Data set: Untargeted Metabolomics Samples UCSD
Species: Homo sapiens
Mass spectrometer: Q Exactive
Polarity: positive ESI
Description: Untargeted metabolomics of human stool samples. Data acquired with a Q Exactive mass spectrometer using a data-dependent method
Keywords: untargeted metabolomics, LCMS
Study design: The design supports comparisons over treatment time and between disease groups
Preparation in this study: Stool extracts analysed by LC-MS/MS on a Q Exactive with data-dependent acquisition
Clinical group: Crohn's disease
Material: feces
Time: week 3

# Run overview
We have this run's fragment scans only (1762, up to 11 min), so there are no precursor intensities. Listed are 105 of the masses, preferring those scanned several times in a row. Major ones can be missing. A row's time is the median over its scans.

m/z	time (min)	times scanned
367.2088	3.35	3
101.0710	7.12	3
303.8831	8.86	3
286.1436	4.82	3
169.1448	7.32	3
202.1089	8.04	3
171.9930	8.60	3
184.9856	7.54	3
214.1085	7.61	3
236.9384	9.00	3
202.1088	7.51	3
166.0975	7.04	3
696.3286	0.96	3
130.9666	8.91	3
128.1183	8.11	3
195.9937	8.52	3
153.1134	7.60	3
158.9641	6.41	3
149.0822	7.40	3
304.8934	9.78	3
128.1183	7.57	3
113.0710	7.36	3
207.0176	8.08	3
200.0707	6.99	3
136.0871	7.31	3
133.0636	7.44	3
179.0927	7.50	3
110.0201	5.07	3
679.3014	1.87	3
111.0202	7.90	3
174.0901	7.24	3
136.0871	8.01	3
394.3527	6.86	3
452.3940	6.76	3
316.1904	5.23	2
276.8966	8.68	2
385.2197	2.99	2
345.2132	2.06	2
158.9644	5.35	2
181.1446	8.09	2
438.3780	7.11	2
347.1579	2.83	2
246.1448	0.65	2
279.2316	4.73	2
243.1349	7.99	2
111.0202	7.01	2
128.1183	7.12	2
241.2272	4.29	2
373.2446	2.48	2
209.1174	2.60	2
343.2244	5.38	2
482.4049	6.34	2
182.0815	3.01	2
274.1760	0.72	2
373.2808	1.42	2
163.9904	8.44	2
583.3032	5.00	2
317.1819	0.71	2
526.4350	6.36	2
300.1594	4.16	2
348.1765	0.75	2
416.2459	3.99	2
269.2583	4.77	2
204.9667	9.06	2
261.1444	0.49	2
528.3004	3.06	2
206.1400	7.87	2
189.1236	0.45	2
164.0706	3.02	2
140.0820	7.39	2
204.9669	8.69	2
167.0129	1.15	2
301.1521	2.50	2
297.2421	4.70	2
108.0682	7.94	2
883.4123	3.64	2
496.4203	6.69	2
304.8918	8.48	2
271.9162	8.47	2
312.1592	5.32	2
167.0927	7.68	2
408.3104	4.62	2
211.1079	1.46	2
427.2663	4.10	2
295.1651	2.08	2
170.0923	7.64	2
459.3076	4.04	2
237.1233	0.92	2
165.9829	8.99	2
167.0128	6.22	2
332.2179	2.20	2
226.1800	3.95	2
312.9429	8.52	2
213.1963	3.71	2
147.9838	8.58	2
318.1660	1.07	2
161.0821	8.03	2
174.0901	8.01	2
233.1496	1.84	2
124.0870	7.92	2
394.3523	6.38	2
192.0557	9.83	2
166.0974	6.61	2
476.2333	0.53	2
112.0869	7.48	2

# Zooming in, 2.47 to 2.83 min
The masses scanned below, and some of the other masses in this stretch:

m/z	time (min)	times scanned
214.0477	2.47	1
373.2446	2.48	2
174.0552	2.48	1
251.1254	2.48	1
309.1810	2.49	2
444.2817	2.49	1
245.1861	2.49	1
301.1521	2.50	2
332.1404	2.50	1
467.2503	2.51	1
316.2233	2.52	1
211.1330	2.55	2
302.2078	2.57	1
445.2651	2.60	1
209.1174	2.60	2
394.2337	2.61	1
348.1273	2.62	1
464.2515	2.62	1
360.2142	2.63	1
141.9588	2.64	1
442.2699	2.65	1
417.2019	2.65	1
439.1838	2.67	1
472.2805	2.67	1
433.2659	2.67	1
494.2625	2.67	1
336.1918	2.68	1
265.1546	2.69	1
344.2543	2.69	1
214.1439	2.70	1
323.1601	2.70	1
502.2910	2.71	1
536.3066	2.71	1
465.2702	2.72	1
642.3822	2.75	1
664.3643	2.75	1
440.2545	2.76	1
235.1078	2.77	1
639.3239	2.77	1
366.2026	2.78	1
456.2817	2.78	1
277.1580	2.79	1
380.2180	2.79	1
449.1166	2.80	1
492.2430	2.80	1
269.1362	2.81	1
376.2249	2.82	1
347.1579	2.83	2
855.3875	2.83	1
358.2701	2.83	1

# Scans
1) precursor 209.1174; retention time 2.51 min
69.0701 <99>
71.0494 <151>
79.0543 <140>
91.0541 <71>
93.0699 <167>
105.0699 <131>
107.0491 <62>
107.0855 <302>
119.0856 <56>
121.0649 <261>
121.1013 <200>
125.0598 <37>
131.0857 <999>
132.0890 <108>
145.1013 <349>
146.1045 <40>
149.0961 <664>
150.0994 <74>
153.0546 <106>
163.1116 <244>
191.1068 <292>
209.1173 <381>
Ion formula C12H17O3+; adduct and structure open. Estimated probability 1.00.
Annotated peaks:
  m/z 209.1173 C12H17O3+ precursor
  m/z 191.1068 C12H15O2+
  m/z 163.1116 C11H15O+
  m/z 153.0546 C8H9O3+
  m/z 149.0961 C10H13O+
  m/z 145.1013 C11H13+
  m/z 131.0857 C10H11+
  m/z 121.1013 C9H13+
  m/z 121.0649 C8H9O+
  m/z 119.0856 C9H11+
  m/z 107.0855 C8H11+
  m/z 107.0491 C7H7O+
  m/z 105.0699 C8H9+
  m/z 93.0699 C7H9+
  m/z 91.0541 C7H7+
  m/z 79.0543 C6H7+
  m/z 71.0494 C4H7O+
  m/z 69.0701 C5H9+

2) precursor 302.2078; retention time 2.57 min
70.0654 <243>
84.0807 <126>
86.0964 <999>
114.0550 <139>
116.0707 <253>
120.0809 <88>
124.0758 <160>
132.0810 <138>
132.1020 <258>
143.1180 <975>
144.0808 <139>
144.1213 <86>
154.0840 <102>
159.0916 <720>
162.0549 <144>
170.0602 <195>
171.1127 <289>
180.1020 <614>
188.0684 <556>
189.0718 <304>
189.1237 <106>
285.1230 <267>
C14H28N3O4+; most likely C14H27N3O4 as [M+H]+. No structure assigned. Estimated probability 0.93.
Annotated peaks:
  m/z 189.1237 C8H17N2O3+
  m/z 171.1127 C8H15N2O2+
  m/z 162.0549 C9H8NO2+
  m/z 159.0916 C10H11N2+
  m/z 144.0808 C10H10N+
  m/z 143.1180 C7H15N2O+
  m/z 132.1020 C6H14NO2+
  m/z 132.0810 C9H10N+
  m/z 124.0758 C7H10NO+
  m/z 120.0809 C8H10N+
  m/z 116.0707 C5H10NO2+
  m/z 114.0550 C5H8NO2+
  m/z 86.0964 C5H12N+
  m/z 84.0807 C5H10N+
  m/z 70.0654 C4H8N+
Chance of each structure for C14H27N3O4 [M+H]+:
  Gly-Ile-Ile, CCC(C)C(NC(=O)C(NC(=O)CN)C(C)CC)C(=O)O: 14%
  none of these: 86%

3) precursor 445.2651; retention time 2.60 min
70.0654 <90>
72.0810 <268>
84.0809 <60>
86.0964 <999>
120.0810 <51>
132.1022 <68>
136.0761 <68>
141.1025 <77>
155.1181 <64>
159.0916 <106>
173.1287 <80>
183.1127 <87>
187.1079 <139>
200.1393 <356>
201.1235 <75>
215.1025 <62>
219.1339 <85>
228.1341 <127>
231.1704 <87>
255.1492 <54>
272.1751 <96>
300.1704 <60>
C20H37N4O7+; most likely C20H36N4O7 as [M+H]+. No structure assigned. Estimated probability 0.93.
Annotated peaks:
  m/z 300.1704 C17H22N3O2+
  m/z 231.1704 C11H23N2O3+
  m/z 228.1341 C10H18N3O3+
  m/z 219.1339 C9H19N2O4+
  m/z 215.1025 C9H15N2O4+
  m/z 201.1235 C9H17N2O3+
  m/z 200.1393 C9H18N3O2+
  m/z 187.1079 C8H15N2O3+
  m/z 183.1127 C9H15N2O2+
  m/z 173.1287 C8H17N2O2+
  m/z 159.0916 C10H11N2+
  m/z 155.1181 C8H15N2O+
  m/z 141.1025 C7H13N2O+
  m/z 136.0761 C8H10NO+
  m/z 132.1022 C6H14NO2+
  m/z 120.0810 C8H10N+
  m/z 86.0964 C5H12N+
  m/z 84.0809 C5H10N+
  m/z 72.0810 C4H10N+
  m/z 70.0654 C4H8N+

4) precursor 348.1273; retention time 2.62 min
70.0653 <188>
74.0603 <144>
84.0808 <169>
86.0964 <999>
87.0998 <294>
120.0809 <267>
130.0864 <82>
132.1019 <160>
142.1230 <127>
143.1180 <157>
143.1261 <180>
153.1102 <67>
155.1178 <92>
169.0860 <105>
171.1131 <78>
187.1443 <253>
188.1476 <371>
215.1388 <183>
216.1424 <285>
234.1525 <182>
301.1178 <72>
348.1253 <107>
Fragments with one fitting formula: 171.1131 C8H15N2O2+, 155.1178 C8H15N2O+, 143.1180 C7H15N2O+, 142.1230 C8H16NO+, 132.1019 C6H14NO2+, 130.0864 C6H12NO2+, 120.0809 C8H10N+, 86.0964 C5H12N+, 84.0808 C5H10N+, 74.0603 C3H8NO+, 70.0653 C4H8N+.

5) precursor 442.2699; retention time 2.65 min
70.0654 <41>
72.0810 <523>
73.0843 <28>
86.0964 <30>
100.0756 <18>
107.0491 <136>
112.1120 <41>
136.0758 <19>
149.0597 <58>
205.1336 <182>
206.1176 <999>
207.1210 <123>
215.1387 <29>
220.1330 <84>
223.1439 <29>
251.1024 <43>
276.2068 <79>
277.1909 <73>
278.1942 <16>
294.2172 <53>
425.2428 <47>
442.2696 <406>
C25H36N3O4+; most likely C25H35N3O4 as [M+H]+. No structure assigned. Estimated probability 0.96.
Annotated peaks:
  m/z 442.2696 C25H36N3O4+ precursor
  m/z 425.2428 C25H33N2O4+
  m/z 294.2172 C16H28N3O2+
  m/z 277.1909 C16H25N2O2+
  m/z 276.2068 C16H26N3O+
  m/z 251.1024 C12H15N2O4+
  m/z 220.1330 C13H18NO2+
  m/z 206.1176 C12H16NO2+
  m/z 205.1336 C12H17N2O+
  m/z 149.0597 C9H9O2+
  m/z 112.1120 C7H14N+
  m/z 107.0491 C7H7O+
  m/z 72.0810 C4H10N+
  m/z 70.0654 C4H8N+
Chance of each structure for C25H35N3O4 [M+H]+:
  NCCCCN(CCCNC(=O)CCc1ccc(O)cc1)C(=O)CCc1ccc(O)cc1 (in silico): 17%
  O=C(CCc1ccc(O)cc1)NCCCCNCCCNC(=O)CCc1ccc(O)cc1 (in silico): 3%
  none of these: 80%

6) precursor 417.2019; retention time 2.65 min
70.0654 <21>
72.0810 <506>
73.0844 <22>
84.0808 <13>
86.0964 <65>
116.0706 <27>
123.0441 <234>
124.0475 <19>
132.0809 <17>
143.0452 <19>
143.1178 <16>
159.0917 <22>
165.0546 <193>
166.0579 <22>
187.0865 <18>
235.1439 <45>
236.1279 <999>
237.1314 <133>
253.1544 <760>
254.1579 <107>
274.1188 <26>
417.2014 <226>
C22H29N2O6+; most likely C22H28N2O6 as [M+H]+. No structure assigned. Estimated probability 0.98.
Annotated peaks:
  m/z 417.2014 C22H29N2O6+ precursor
  m/z 253.1544 C13H21N2O3+
  m/z 236.1279 C13H18NO3+
  m/z 235.1439 C13H19N2O2+
  m/z 165.0546 C9H9O3+
  m/z 123.0441 C7H7O2+
  m/z 86.0964 C5H12N+
  m/z 72.0810 C4H10N+
Chance of each structure for C22H28N2O6 [M+H]+:
  O=C(CCc1ccc(O)c(O)c1)NCCCCNC(=O)CCc1ccc(O)c(O)c1 (in silico): 20%
  O=C(CCc1ccc(O)cc1O)NCCCCNC(=O)CCc1ccc(O)cc1O: 4%
  none of these: 76%

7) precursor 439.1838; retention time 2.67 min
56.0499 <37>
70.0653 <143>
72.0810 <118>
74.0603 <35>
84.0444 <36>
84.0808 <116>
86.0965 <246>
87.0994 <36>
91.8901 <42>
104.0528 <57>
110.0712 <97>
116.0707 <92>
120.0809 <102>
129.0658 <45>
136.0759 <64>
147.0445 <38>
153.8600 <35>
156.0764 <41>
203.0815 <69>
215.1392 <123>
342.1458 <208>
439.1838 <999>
Appears at about the same time as scan 6, and the two masses fit one molecule, C22H28N2O6, as [M+H]+ there and [M+Na]+ here. That would make the ion C22H28N2NaO6+.
Annotated peaks:
  m/z 439.1838 C22H28N2NaO6+ precursor
  m/z 215.1392 C10H19N2O3+
  m/z 203.0815 C11H11N2O2+
  m/z 147.0445 C9H7O2+
  m/z 136.0759 C8H10NO+
  m/z 129.0658 C5H9N2O2+
  m/z 120.0809 C8H10N+
  m/z 116.0707 C5H10NO2+
  m/z 86.0965 C5H12N+
  m/z 84.0808 C5H10N+
  m/z 84.0444 C4H6NO+
  m/z 74.0603 C3H8NO+
  m/z 72.0810 C4H10N+
  m/z 70.0653 C4H8N+
  m/z 56.0499 C3H6N+

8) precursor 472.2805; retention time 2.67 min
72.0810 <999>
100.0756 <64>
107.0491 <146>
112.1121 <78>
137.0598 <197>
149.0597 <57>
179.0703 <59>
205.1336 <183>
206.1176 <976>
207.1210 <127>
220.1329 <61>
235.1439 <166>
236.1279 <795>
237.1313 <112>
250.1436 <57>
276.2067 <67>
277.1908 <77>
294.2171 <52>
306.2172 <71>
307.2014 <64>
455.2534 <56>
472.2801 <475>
C26H38N3O5+; most likely C26H37N3O5 as [M+H]+. No structure assigned. Estimated probability 0.94.
Annotated peaks:
  m/z 472.2801 C26H38N3O5+ precursor
  m/z 455.2534 C26H35N2O5+
  m/z 307.2014 C17H27N2O3+
  m/z 306.2172 C17H28N3O2+
  m/z 294.2171 C16H28N3O2+
  m/z 277.1908 C16H25N2O2+
  m/z 276.2067 C16H26N3O+
  m/z 250.1436 C14H20NO3+
  m/z 236.1279 C13H18NO3+
  m/z 235.1439 C13H19N2O2+
  m/z 220.1329 C13H18NO2+
  m/z 206.1176 C12H16NO2+
  m/z 205.1336 C12H17N2O+
  m/z 179.0703 C10H11O3+
  m/z 149.0597 C9H9O2+
  m/z 137.0598 C8H9O2+
  m/z 112.1121 C7H14N+
  m/z 107.0491 C7H7O+
  m/z 100.0756 C5H10NO+
  m/z 72.0810 C4H10N+
Chance of each structure for C26H37N3O5 [M+H]+:
  COc1cc(CCC(=O)NCCCN(CCCCN)C(=O)CCc2ccc(O)cc2)ccc1O (in silico): 12%
  COc1cc(CCC(=O)N(CCCCN)CCCNC(=O)CCc2ccc(O)cc2)ccc1O (in silico): 5%
  none of these: 83%

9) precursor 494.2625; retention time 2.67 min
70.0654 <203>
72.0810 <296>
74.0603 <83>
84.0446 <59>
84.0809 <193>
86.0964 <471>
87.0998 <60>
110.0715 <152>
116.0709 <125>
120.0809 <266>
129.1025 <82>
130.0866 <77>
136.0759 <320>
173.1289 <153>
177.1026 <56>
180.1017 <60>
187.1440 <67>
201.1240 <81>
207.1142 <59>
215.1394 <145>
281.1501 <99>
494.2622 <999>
Elutes with scan 8, and together they fit one molecule, C26H37N3O5, as [M+H]+ there and [M+Na]+ here. That would make the ion C26H37N3NaO5+.
Annotated peaks:
  m/z 494.2622 C26H37N3NaO5+ precursor
  m/z 281.1501 C14H21N2O4+
  m/z 215.1394 C10H19N2O3+
  m/z 201.1240 C9H17N2O3+
  m/z 187.1440 C9H19N2O2+
  m/z 180.1017 C10H14NO2+
  m/z 177.1026 C10H13N2O+
  m/z 173.1289 C8H17N2O2+
  m/z 136.0759 C8H10NO+
  m/z 130.0866 C6H12NO2+
  m/z 129.1025 C6H13N2O+
  m/z 120.0809 C8H10N+
  m/z 116.0709 C5H10NO2+
  m/z 110.0715 C5H8N3+
  m/z 86.0964 C5H12N+
  m/z 84.0809 C5H10N+
  m/z 84.0446 C4H6NO+
  m/z 74.0603 C3H8NO+
  m/z 72.0810 C4H10N+
  m/z 70.0654 C4H8N+

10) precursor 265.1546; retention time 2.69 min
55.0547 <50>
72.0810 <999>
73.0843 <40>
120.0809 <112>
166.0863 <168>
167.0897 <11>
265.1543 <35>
Level 2: Valylphenylalanine | C14H20N2O3 | [M+H]+ | c1cccc(CC(NC(=O)C(N)C(C)C)C(=O)O)c1.
Annotated peaks:
  m/z 265.1543 C14H21N2O3+ precursor
  m/z 166.0863 C9H12NO2+ (piece *NC(Cc1ccccc1)C(=O)O)
  m/z 120.0809 C8H10N+ phenylalanine immonium
  m/z 72.0810 C4H10N+ valine immonium
  m/z 55.0547 C4H7+

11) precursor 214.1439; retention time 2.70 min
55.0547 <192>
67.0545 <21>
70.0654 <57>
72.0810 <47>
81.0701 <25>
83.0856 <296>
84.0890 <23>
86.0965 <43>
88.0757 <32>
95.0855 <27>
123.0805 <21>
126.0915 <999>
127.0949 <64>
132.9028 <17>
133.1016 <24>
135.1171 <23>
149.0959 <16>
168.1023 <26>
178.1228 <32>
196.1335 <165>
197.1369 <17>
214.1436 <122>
Ion formula C11H20NO3+; adduct and structure open. Estimated probability 1.00.
Annotated peaks:
  m/z 214.1436 C11H20NO3+ precursor
  m/z 196.1335 C11H18NO2+
  m/z 126.0915 C7H12NO+
  m/z 86.0965 C5H12N+
  m/z 83.0856 C6H11+
  m/z 72.0810 C4H10N+
  m/z 70.0654 C4H8N+
  m/z 55.0547 C4H7+

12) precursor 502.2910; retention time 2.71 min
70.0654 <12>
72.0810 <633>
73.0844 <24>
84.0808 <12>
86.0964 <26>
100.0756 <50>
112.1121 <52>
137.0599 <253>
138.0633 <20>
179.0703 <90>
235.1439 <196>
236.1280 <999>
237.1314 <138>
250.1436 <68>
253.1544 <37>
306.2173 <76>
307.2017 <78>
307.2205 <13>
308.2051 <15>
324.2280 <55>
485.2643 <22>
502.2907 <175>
C27H40N3O6+; most likely C27H39N3O6 as [M+H]+. No structure assigned. Estimated probability 0.97.
Annotated peaks:
  m/z 502.2907 C27H40N3O6+ precursor
  m/z 324.2280 C17H30N3O3+
  m/z 307.2017 C17H27N2O3+
  m/z 306.2173 C17H28N3O2+
  m/z 250.1436 C14H20NO3+
  m/z 236.1280 C13H18NO3+
  m/z 235.1439 C13H19N2O2+
  m/z 179.0703 C10H11O3+
  m/z 137.0599 C8H9O2+
  m/z 112.1121 C7H14N+
  m/z 100.0756 C5H10NO+
  m/z 72.0810 C4H10N+
Chance of each structure for C27H39N3O6 [M+H]+:
  COc1cc(CCC(=O)NCCCCNCCCNC(=O)CCc2ccc(O)c(OC)c2)ccc1O (in silico): 16%
  COc1ccc(CCC(=O)NCCCCNCCCNC(=O)CCc2ccc(OC)c(O)c2)cc1O (in silico): 3%
  none of these: 81%

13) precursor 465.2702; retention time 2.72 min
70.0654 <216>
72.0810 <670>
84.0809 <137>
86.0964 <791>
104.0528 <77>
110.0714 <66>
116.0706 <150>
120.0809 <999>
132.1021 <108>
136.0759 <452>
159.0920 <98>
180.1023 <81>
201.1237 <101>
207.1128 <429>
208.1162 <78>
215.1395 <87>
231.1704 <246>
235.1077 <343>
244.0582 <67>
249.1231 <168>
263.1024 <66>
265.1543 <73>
C23H37N4O6+; most likely C23H36N4O6 as [M+H]+. No structure assigned. Estimated probability 0.94.
Annotated peaks:
  m/z 265.1543 C14H21N2O3+
  m/z 263.1024 C13H15N2O4+
  m/z 249.1231 C13H17N2O3+
  m/z 235.1077 C12H15N2O3+
  m/z 231.1704 C11H23N2O3+
  m/z 215.1395 C10H19N2O3+
  m/z 207.1128 C11H15N2O2+
  m/z 201.1237 C9H17N2O3+
  m/z 180.1023 C10H14NO2+
  m/z 159.0920 C10H11N2+
  m/z 136.0759 C8H10NO+
  m/z 132.1021 C6H14NO2+
  m/z 120.0809 C8H10N+
  m/z 116.0706 C5H10NO2+
  m/z 110.0714 C5H8N3+
  m/z 86.0964 C5H12N+
  m/z 84.0809 C5H10N+
  m/z 72.0810 C4H10N+
  m/z 70.0654 C4H8N+

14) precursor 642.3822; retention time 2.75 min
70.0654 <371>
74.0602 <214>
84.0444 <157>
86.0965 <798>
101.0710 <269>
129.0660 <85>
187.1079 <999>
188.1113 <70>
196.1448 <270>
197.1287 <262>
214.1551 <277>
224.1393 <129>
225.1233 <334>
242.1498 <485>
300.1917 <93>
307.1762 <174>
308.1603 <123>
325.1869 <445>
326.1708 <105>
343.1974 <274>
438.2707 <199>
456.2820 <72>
C29H52N7O9+; most likely C29H51N7O9 as [M+H]+. No structure assigned. Estimated probability 0.98. Likely class: Carboxylic acids and derivatives.
Annotated peaks:
  m/z 456.2820 C21H38N5O6+
  m/z 326.1708 C15H24N3O5+
  m/z 308.1603 C15H22N3O4+
  m/z 300.1917 C14H26N3O4+
  m/z 242.1498 C11H20N3O3+
  m/z 225.1233 C11H17N2O3+
  m/z 224.1393 C11H18N3O2+
  m/z 214.1551 C10H20N3O2+
  m/z 197.1287 C10H17N2O2+
  m/z 196.1448 C10H18N3O+
  m/z 187.1079 C8H15N2O3+
  m/z 129.0660 C5H9N2O2+
  m/z 101.0710 C4H9N2O+
  m/z 86.0965 C5H12N+
  m/z 84.0444 C4H6NO+
  m/z 74.0602 C3H8NO+
  m/z 70.0654 C4H8N+

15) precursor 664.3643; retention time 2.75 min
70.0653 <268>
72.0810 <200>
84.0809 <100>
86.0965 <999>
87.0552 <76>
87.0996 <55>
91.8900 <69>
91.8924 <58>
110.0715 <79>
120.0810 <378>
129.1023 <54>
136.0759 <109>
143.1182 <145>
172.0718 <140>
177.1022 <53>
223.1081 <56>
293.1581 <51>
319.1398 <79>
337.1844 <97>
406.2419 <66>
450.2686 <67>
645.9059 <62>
Appears at about the same time as scan 14, and together they fit one molecule, C29H51N7O9, as [M+H]+ there and [M+Na]+ here. That would make the ion C29H51N7NaO9+.
Annotated peaks:
  m/z 293.1581 C12H22N4NaO3+
  m/z 223.1081 C11H15N2O3+
  m/z 177.1022 C10H13N2O+
  m/z 172.0718 C6H10N3O3+
  m/z 143.1182 C7H15N2O+
  m/z 136.0759 C8H10NO+
  m/z 129.1023 C6H13N2O+
  m/z 120.0810 C8H10N+
  m/z 110.0715 C5H8N3+
  m/z 87.0552 C3H7N2O+
  m/z 86.0965 C5H12N+
  m/z 84.0809 C5H10N+
  m/z 72.0810 C4H10N+
  m/z 70.0653 C4H8N+

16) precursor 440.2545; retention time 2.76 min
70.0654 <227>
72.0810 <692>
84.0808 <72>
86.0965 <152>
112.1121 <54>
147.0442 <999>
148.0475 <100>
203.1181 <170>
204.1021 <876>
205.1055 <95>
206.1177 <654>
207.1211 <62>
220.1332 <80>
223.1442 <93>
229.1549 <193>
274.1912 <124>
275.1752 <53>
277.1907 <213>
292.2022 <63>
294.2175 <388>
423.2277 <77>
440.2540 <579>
C25H34N3O4+; most likely C25H33N3O4 as [M+H]+. No structure assigned. Estimated probability 0.93.
Annotated peaks:
  m/z 440.2540 C25H34N3O4+ precursor
  m/z 423.2277 C25H31N2O4+
  m/z 294.2175 C16H28N3O2+
  m/z 292.2022 C16H26N3O2+
  m/z 277.1907 C16H25N2O2+
  m/z 275.1752 C16H23N2O2+
  m/z 274.1912 C16H24N3O+
  m/z 229.1549 C11H21N2O3+
  m/z 223.1442 C12H19N2O2+
  m/z 220.1332 C13H18NO2+
  m/z 206.1177 C12H16NO2+
  m/z 204.1021 C12H14NO2+
  m/z 203.1181 C12H15N2O+
  m/z 147.0442 C9H7O2+
  m/z 112.1121 C7H14N+
  m/z 86.0965 C5H12N+
  m/z 84.0808 C5H10N+
  m/z 72.0810 C4H10N+
  m/z 70.0654 C4H8N+
Chance of each structure for C25H33N3O4 [M+H]+:
  O=C(C=Cc1ccc(O)cc1)NCCCNCCCCNC(=O)CCc1ccc(O)cc1 (in silico): 9%
  NCCCCN(CCCNC(=O)C=Cc1ccc(O)cc1)C(=O)CCc1ccc(O)cc1 (in silico): 3%
  none of these: 88%

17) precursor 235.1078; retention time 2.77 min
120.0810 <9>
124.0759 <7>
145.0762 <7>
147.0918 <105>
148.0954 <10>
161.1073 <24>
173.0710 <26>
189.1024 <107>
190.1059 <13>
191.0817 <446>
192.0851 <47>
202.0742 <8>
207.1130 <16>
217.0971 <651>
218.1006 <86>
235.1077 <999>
Ion formula C12H15N2O3+; adduct and structure open. Estimated probability 1.00.
Annotated peaks:
  m/z 235.1077 C12H15N2O3+ precursor
  m/z 217.0971 C12H13N2O2+
  m/z 191.0817 C10H11N2O2+
  m/z 189.1024 C11H13N2O+
  m/z 173.0710 C10H9N2O+
  m/z 147.0918 C9H11N2+

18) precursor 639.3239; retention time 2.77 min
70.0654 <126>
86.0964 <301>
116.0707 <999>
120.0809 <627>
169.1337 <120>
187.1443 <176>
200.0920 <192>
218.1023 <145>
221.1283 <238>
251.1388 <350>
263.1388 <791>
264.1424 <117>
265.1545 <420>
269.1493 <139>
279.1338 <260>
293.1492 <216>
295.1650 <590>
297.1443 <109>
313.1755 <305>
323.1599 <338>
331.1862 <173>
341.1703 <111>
C30H47N4O11+; most likely C30H46N4O11 as [M+H]+. No structure assigned. Estimated probability 0.96.
Annotated peaks:
  m/z 341.1703 C16H25N2O6+
  m/z 331.1862 C15H27N2O6+
  m/z 323.1599 C16H23N2O5+
  m/z 313.1755 C15H25N2O5+
  m/z 297.1443 C14H21N2O5+
  m/z 295.1650 C15H23N2O4+
  m/z 293.1492 C15H21N2O4+
  m/z 279.1338 C14H19N2O4+
  m/z 269.1493 C13H21N2O4+
  m/z 265.1545 C14H21N2O3+
  m/z 263.1388 C14H19N2O3+
  m/z 251.1388 C13H19N2O3+
  m/z 221.1283 C12H17N2O2+
  m/z 218.1023 C9H16NO5+
  m/z 200.0920 C9H14NO4+
  m/z 187.1443 C9H19N2O2+
  m/z 169.1337 C9H17N2O+
  m/z 120.0809 C8H10N+
  m/z 116.0707 C5H10NO2+
  m/z 86.0964 C5H12N+
  m/z 70.0654 C4H8N+
Chance of each structure for C30H46N4O11 [M+H]+:
  CC(C)CC(NC(=O)C(NCC(=O)C(O)C(O)C(O)CO)C(C)O)C(=O)NC(Cc1ccccc1)C(=O)N1CCCC1C(=O)O (in silico): 18%
  none of these: 82%

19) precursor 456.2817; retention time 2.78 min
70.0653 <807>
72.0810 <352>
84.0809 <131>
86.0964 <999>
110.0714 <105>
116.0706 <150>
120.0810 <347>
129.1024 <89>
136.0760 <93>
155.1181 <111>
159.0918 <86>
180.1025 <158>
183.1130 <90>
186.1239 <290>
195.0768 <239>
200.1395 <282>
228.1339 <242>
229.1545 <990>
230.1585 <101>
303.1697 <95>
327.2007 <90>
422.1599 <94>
C21H38N5O6+; most likely C21H37N5O6 as [M+H]+. No structure assigned. Estimated probability 0.91.
Annotated peaks:
  m/z 229.1545 C11H21N2O3+
  m/z 228.1339 C10H18N3O3+
  m/z 200.1395 C9H18N3O2+
  m/z 195.0768 C9H11N2O3+
  m/z 186.1239 C8H16N3O2+
  m/z 183.1130 C9H15N2O2+
  m/z 180.1025 C10H14NO2+
  m/z 159.0918 C10H11N2+
  m/z 155.1181 C8H15N2O+
  m/z 136.0760 C8H10NO+
  m/z 129.1024 C6H13N2O+
  m/z 120.0810 C8H10N+
  m/z 116.0706 C5H10NO2+
  m/z 110.0714 C5H8N3+
  m/z 86.0964 C5H12N+
  m/z 84.0809 C5H10N+
  m/z 72.0810 C4H10N+
  m/z 70.0653 C4H8N+

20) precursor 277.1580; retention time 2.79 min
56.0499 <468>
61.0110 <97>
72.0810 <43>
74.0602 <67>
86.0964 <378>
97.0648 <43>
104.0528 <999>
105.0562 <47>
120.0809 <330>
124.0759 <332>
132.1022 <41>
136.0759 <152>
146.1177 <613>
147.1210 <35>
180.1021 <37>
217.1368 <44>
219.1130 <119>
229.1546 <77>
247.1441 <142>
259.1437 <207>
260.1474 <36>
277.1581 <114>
C12H25N2O3S+; most likely C12H24N2O3S as [M+H]+. No structure assigned. Estimated probability 0.94.
Annotated peaks:
  m/z 277.1581 C12H25N2O3S+ precursor
  m/z 229.1546 C11H21N2O3+
  m/z 217.1368 C10H21N2OS+
  m/z 146.1177 C7H16NO2+
  m/z 136.0759 C8H10NO+
  m/z 132.1022 C6H14NO2+
  m/z 124.0759 C7H10NO+
  m/z 120.0809 C8H10N+
  m/z 104.0528 C4H10NS+
  m/z 97.0648 C6H9O+
  m/z 86.0964 C5H12N+
  m/z 74.0602 C3H8NO+
  m/z 72.0810 C4H10N+
  m/z 61.0110 C2H5S+
  m/z 56.0499 C3H6N+
Chance of each structure for C12H24N2O3S [M+H]+:
  COC(=O)C(CC(C)C)NC(=O)C(N)CCSC (in silico): 18%
  none of these: 82%

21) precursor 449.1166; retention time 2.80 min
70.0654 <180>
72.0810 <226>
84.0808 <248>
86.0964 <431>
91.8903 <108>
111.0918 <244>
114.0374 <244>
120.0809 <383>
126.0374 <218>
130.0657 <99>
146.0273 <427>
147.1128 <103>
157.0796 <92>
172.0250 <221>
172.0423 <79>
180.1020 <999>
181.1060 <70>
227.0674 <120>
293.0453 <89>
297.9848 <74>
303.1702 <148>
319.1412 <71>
Fragments with one fitting formula: 147.1128 C6H15N2O2+, 130.0657 C9H8N+, 120.0809 C8H10N+, 111.0918 C6H11N2+, 86.0964 C5H12N+, 84.0808 C5H10N+, 72.0810 C4H10N+, 70.0654 C4H8N+.

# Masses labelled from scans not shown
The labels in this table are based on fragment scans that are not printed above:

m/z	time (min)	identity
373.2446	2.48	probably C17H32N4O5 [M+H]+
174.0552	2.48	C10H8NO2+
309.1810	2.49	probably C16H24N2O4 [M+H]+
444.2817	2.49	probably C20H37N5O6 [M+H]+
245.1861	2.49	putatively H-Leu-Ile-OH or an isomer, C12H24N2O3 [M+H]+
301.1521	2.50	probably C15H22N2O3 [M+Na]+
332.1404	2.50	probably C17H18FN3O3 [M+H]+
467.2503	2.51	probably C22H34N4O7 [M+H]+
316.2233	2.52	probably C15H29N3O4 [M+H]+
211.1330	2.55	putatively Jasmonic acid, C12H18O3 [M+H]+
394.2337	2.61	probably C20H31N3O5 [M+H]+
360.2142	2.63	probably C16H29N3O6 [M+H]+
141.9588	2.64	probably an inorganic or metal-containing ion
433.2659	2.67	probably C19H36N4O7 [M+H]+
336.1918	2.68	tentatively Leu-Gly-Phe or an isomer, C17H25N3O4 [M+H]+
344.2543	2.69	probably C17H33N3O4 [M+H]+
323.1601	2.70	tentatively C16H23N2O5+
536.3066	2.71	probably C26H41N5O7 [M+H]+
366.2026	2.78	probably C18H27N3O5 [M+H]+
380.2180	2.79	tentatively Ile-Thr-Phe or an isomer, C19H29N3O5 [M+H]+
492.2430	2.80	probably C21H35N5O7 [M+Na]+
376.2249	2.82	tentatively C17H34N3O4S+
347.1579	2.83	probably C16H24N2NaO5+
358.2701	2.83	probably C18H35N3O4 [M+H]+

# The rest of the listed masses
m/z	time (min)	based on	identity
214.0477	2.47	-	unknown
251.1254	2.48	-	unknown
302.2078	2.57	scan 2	probably C14H27N3O4 [M+H]+
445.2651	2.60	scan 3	probably C20H36N4O7 [M+H]+
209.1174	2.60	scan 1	C12H17O3+
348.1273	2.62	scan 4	unknown
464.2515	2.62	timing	probably [M+Na]+ of the molecule that gives 442.2699 (C25H35N3O4)
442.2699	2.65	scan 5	probably C25H35N3O4 [M+H]+
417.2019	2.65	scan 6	probably C22H28N2O6 [M+H]+
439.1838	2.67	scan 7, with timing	probably [M+Na]+ of the molecule that gives 417.2019 (C22H28N2O6)
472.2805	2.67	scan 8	probably C26H37N3O5 [M+H]+
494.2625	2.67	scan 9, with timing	probably [M+Na]+ of the molecule that gives 472.2805 (C26H37N3O5)
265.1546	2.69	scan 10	putatively Valylphenylalanine, C14H20N2O3 [M+H]+
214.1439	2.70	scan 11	C11H20NO3+
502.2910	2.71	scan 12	probably C27H39N3O6 [M+H]+
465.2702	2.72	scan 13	probably C23H36N4O6 [M+H]+
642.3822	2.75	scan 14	probably C29H51N7O9 [M+H]+
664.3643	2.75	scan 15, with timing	probably [M+Na]+ of the molecule that gives 642.3822 (C29H51N7O9)
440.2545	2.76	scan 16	probably C25H33N3O4 [M+H]+
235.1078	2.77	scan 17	C12H15N2O3+
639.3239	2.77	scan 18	probably C30H46N4O11 [M+H]+
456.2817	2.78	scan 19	probably C21H37N5O6 [M+H]+
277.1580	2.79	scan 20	probably C12H24N2O3S [M+H]+
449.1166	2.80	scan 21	unknown
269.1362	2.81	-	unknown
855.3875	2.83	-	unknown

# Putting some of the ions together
- At 2.65 min, 2 masses probably come from one molecule, C25H35N3O4: 442.2699 [M+H]+ and 464.2515 [M+Na]+.
- At 2.65 min, 2 masses probably come from one molecule, C22H28N2O6: 417.2019 [M+H]+ and 439.1838 [M+Na]+.
- At 2.67 min, 2 masses probably come from one molecule, C26H37N3O5: 472.2805 [M+H]+ and 494.2625 [M+Na]+.
- At 2.75 min, 2 masses probably come from one molecule, C29H51N7O9: 642.3822 [M+H]+ and 664.3643 [M+Na]+.